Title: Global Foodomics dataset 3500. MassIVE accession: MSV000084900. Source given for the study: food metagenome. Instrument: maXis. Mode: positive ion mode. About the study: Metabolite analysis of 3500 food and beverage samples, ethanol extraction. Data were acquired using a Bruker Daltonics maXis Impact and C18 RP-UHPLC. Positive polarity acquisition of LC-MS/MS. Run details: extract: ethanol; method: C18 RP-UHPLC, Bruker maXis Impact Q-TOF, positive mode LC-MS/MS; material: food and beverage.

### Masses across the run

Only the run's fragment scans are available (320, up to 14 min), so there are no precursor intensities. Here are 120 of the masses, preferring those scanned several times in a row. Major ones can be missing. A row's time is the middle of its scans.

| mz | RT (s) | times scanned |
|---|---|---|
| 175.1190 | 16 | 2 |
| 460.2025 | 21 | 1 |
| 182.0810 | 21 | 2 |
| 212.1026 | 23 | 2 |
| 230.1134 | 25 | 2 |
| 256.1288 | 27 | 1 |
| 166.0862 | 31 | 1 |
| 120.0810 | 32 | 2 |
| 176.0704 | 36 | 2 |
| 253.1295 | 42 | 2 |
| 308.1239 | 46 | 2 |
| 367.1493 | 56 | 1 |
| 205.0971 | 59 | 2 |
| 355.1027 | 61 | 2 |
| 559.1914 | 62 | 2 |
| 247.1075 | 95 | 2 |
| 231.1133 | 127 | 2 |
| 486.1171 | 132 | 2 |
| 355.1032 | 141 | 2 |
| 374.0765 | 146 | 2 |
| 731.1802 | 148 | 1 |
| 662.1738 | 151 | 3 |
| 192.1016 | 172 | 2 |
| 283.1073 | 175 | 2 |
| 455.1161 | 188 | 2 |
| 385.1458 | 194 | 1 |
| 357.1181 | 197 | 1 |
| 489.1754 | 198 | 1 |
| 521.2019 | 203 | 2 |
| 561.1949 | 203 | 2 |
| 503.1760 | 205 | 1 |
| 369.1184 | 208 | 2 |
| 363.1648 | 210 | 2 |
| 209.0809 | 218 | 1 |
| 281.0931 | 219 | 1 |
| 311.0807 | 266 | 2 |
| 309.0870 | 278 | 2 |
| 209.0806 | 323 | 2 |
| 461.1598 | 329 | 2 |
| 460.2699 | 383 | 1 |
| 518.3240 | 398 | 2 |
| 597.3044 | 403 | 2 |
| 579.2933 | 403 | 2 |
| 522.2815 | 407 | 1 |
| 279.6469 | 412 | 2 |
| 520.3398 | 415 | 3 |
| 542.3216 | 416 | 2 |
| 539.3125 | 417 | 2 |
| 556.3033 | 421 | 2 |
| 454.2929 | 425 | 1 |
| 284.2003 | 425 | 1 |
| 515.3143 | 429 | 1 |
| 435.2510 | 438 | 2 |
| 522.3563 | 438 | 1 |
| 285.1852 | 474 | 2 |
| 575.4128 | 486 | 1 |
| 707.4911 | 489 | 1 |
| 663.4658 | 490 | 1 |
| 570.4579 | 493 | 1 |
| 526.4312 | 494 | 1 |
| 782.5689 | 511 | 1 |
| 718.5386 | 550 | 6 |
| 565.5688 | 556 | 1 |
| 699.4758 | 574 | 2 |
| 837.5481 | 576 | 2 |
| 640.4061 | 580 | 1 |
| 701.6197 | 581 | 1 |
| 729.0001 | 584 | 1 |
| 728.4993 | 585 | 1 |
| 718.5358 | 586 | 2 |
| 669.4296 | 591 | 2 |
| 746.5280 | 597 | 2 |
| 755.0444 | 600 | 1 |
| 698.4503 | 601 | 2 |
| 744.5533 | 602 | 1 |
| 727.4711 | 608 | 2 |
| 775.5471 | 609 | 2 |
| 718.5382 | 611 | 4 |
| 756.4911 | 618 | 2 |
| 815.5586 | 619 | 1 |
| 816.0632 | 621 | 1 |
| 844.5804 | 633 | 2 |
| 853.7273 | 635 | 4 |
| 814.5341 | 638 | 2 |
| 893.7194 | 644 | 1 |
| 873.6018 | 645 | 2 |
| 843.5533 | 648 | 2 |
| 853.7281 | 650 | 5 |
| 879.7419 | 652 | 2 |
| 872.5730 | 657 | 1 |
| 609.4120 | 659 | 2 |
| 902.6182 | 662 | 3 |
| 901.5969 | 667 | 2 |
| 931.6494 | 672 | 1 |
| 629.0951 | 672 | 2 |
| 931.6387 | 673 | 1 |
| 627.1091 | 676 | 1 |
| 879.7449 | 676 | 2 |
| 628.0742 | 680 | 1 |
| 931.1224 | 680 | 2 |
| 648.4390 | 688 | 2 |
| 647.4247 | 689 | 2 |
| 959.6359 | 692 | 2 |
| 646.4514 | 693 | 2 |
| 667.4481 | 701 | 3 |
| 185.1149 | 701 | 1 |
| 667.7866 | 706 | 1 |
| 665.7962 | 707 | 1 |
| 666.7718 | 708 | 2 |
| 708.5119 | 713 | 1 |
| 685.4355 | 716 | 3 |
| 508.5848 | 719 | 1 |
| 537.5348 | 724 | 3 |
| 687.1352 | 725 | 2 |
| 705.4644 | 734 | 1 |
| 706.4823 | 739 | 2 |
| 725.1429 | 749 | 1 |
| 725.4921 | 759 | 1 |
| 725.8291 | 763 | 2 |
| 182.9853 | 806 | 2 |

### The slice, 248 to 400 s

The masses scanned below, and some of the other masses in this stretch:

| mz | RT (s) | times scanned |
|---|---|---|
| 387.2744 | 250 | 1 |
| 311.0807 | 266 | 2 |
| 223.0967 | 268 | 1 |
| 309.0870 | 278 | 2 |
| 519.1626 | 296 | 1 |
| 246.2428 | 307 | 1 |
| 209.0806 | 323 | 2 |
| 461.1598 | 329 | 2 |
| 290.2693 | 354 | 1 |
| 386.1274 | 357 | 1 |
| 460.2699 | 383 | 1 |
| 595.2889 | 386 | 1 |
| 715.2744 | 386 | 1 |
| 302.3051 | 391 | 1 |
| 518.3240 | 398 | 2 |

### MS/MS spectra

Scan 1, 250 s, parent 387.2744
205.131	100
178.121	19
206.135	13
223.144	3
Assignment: Ion formula C20H36N4NaO2+; adduct and structure open.
Peak formulas, by exact mass:
m/z 205.131 C10H18N2NaO+
m/z 178.121 C9H17NNaO+

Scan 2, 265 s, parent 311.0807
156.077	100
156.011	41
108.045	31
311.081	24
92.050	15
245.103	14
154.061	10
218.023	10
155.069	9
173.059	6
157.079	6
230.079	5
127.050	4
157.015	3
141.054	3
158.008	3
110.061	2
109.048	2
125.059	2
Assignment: [M+H]+ of C12H14N4O4S, probably Sulfadimethoxine, COc1cc(NS(=O)(=O)c2ccc(N)cc2)nc(OC)n1. Likely class: Benzene and substituted derivatives.
Possible structures for C12H14N4O4S [M+H]+ (probability):
Sulfadimethoxine, COc1cc(NS(=O)(=O)c2ccc(N)cc2)nc(OC)n1 (0.79)
sulphamoprine, COc1cc(OC)nc(NS(=O)(=O)c2ccc(N)cc2)n1 (0.09)
Sulfadoxine, COc1ncnc(NS(=O)(=O)c2ccc(N)cc2)c1OC (0.05)
not listed (0.07)
Peak formulas, by exact mass:
m/z 311.081 C12H15N4O4S+ (precursor)
m/z 245.103 C12H13N4O2+
m/z 218.023 C6H8N3O4S+
m/z 156.077 C6H10N3O2+
m/z 156.011 C6H6NO2S+
m/z 154.061 C6H8N3O2+
m/z 108.045 C6H6NO+
m/z 92.050 C6H6N+

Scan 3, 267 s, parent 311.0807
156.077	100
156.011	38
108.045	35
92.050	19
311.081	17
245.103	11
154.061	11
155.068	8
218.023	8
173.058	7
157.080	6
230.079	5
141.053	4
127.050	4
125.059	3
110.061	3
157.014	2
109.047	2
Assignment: [M+H]+ of C12H14N4O4S, probably Sulfadimethoxine, COc1cc(NS(=O)(=O)c2ccc(N)cc2)nc(OC)n1. Likely class: Benzene and substituted derivatives.
Possible structures for C12H14N4O4S [M+H]+ (probability):
Sulfadimethoxine, COc1cc(NS(=O)(=O)c2ccc(N)cc2)nc(OC)n1 (0.79)
sulphamoprine, COc1cc(OC)nc(NS(=O)(=O)c2ccc(N)cc2)n1 (0.09)
Sulfadoxine, COc1ncnc(NS(=O)(=O)c2ccc(N)cc2)c1OC (0.05)
not listed (0.07)
Peak formulas, by exact mass:
m/z 311.081 C12H15N4O4S+ (precursor)
m/z 245.103 C12H13N4O2+
m/z 218.023 C6H8N3O4S+
m/z 156.077 C6H10N3O2+
m/z 156.011 C6H6NO2S+
m/z 154.061 C6H8N3O2+
m/z 108.045 C6H6NO+
m/z 92.050 C6H6N+

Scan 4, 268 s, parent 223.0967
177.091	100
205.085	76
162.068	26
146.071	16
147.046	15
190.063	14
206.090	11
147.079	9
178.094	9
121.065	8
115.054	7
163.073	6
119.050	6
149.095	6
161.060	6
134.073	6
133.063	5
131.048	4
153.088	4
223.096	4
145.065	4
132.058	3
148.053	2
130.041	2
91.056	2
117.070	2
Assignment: Best ion formula, uncertain: C12H15O4+. This spectrum alone may not be enough to confirm it.
Possible structures for C12H14O4 [M+H]+ (probability):
dimecrotic acid, COc1ccc(C(C)=CC(=O)O)c(OC)c1 (0.18)
3-ethyl-5,7-dimethoxy-3H-2-benzofuran-1-one, CCC1OC(=O)c2c(OC)cc(OC)cc21 (0.05)
COc1cc2c(c(OC)c1)C(=O)OC(C)C2 (0.03)
not listed (0.74)
Peak formulas, by exact mass:
m/z 223.096 C12H15O4+ (precursor)
m/z 190.063 C11H10O3+•
m/z 177.091 C11H13O2+
m/z 162.068 C10H10O2+•
m/z 161.060 C10H9O2+
m/z 149.095 C10H13O+
m/z 121.065 C8H9O+
m/z 119.050 C8H7O+
m/z 115.054 C9H7+

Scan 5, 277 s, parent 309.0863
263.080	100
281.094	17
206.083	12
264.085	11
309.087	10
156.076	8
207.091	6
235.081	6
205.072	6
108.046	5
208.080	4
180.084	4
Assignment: Precursor loses CH2O2 to 263.080. By mass alone: 156.076 C6H10N3O2+. Ranked ion formulas (unconfirmed): C9H17N4O6S+, score 0.09.

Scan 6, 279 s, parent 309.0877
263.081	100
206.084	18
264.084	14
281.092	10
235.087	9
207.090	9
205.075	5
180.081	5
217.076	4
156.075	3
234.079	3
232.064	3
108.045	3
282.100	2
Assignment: [M+H]+ of C17H12N2O4, probably Flazin, O=C(O)c1cc2c([nH]c3ccccc32)c(-c2ccc(CO)o2)n1. Likely class: Harmala alkaloids.
Possible structures for C17H12N2O4 [M+H]+ (probability):
Flazin, O=C(O)c1cc2c([nH]c3ccccc32)c(-c2ccc(CO)o2)n1 (0.81)
not listed (0.19)
Peak formulas, by exact mass:
m/z 281.092 C16H13N2O3+
m/z 263.081 C16H11N2O2+
m/z 235.087 C15H11N2O+
m/z 206.084 C14H10N2+•
m/z 180.081 C13H10N+

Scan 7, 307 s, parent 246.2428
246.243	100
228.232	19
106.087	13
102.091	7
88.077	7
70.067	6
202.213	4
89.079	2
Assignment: Ion formula C14H32NO2+; adduct and structure open.
Possible structures (probability):
2-[decyl(2-hydroxyethyl)amino]ethanol, CCCCCCCCCCN(CCO)CCO as [M+H]+ (0.43)
Myristic acid, CCCCCCCCCCCCCC(=O)O as [M+NH4]+ (0.12)
not listed (0.45)
Peak formulas, by exact mass:
m/z 246.243 C14H32NO2+ (precursor)
m/z 228.232 C14H30NO+
m/z 106.087 C4H12NO2+
m/z 102.091 C5H12NO+

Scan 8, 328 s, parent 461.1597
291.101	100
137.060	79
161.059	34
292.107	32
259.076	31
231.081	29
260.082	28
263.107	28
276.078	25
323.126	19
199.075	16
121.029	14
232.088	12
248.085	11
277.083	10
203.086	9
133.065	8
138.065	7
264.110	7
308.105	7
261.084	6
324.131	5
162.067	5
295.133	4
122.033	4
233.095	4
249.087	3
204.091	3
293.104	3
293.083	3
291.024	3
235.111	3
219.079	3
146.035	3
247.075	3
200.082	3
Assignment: Ion C27H25O7+, likely [M+H]+ of C27H24O7; structure open.
Peak formulas, by exact mass:
m/z 295.133 C19H19O3+
m/z 291.101 C19H15O3+
m/z 276.078 C18H12O3+•
m/z 263.107 C18H15O2+
m/z 259.076 C18H11O2+
m/z 232.088 C17H12O+•
m/z 231.081 C17H11O+
m/z 203.086 C16H11+
m/z 199.075 C13H11O2+
m/z 161.059 C10H9O2+
m/z 137.060 C8H9O2+
m/z 133.065 C9H9O+
m/z 121.029 C7H5O2+

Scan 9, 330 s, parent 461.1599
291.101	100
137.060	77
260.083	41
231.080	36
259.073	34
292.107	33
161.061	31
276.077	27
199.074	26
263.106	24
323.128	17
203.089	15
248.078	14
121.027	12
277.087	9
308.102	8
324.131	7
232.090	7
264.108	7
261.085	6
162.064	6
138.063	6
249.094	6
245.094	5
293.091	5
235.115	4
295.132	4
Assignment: Ion C27H25O7+, likely [M+H]+ of C27H24O7; structure open.

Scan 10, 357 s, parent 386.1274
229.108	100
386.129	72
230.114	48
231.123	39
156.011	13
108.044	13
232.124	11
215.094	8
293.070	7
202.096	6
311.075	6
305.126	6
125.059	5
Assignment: Ion C18H20N5O3S+, likely [M+H]+ of C18H19N5O3S; structure open. Likely class: Benzene and substituted derivatives.
Possible structures for C18H19N5O3S [M+H]+ (probability):
Nc1ccc(S(=O)(=O)Nc2nc3ccccc3nc2N2CCOCC2)cc1 (0.11)
not listed (0.89)
Peak formulas, by exact mass:
m/z 386.129 C18H20N5O3S+ (precursor)
m/z 293.070 C12H13N4O3S+
m/z 229.108 C12H13N4O+
m/z 156.011 C6H6NO2S+
m/z 108.044 C6H6NO+

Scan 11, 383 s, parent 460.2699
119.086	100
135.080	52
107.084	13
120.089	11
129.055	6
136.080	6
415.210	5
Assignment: By mass alone: 135.080 C9H11O+, 129.055 C6H9O3+, 119.086 C9H11+. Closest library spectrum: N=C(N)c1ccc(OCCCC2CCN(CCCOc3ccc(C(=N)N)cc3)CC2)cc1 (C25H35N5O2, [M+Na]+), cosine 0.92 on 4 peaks; too weak to name it.

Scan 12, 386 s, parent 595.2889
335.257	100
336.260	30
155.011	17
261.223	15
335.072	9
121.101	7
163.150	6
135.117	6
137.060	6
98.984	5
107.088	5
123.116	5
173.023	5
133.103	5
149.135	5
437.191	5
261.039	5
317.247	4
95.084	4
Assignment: Probably LPI 18:3, C27H47O12P, as [M+H]+.
Peak formulas, by exact mass:
m/z 335.257 C21H35O3+
m/z 317.247 C21H33O2+
m/z 261.223 C18H29O+
m/z 261.039 C13H9O6+
m/z 155.011 C3H8O5P+
m/z 137.060 C8H9O2+
m/z 135.117 C10H15+
m/z 123.116 C9H15+
m/z 121.101 C9H13+
m/z 98.984 H4O4P+

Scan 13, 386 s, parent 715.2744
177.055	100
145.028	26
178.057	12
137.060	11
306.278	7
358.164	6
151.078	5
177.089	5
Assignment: Best ion formula, uncertain: C40H43O12+. Likely class: Dibenzylbutane lignans.
Peak formulas, by exact mass:
m/z 177.055 C10H9O3+
m/z 145.028 C9H5O2+
m/z 137.060 C8H9O2+

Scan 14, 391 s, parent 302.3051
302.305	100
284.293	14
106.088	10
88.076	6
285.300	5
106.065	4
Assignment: Ion formula C18H40NO2+; adduct and structure open.

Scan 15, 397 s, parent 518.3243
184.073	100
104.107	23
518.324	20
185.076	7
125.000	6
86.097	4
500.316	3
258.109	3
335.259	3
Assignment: Fragments are those of a lysophosphatidylcholine. Mass fits LPC 18:3, C26H48NO7P, as [M+H]+.
Peak formulas, by exact mass:
m/z 518.324 C26H49NO7P+ (precursor)
m/z 184.073 C5H15NO4P+
m/z 125.000 C2H6O4P+
m/z 104.107 C5H14NO+
m/z 86.097 C5H12N+

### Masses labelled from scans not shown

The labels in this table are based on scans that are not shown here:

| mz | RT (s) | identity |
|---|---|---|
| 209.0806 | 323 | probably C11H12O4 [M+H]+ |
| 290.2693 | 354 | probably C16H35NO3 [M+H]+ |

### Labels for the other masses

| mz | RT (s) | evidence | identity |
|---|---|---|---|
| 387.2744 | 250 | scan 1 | C20H36N4NaO2+ |
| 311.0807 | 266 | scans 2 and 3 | likely Sulfadimethoxine, C12H14N4O4S [M+H]+, often an added standard |
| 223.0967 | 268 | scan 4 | tentatively C12H15O4+ |
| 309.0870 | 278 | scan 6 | likely Flazin, C17H12N2O4 [M+H]+ |
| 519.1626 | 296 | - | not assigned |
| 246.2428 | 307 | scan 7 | C14H32NO2+ |
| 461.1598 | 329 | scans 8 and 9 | probably C27H24O7 [M+H]+ |
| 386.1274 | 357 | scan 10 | probably C18H19N5O3S [M+H]+ |
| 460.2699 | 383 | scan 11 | not assigned |
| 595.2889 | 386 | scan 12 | likely LPI 18:3, C27H47O12P [M+H]+ |
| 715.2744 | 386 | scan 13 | tentatively C40H43O12+ |
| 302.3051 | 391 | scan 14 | probably C18H40NO2+ |
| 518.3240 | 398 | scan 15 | LPC 18:3, C26H48NO7P [M+H]+ |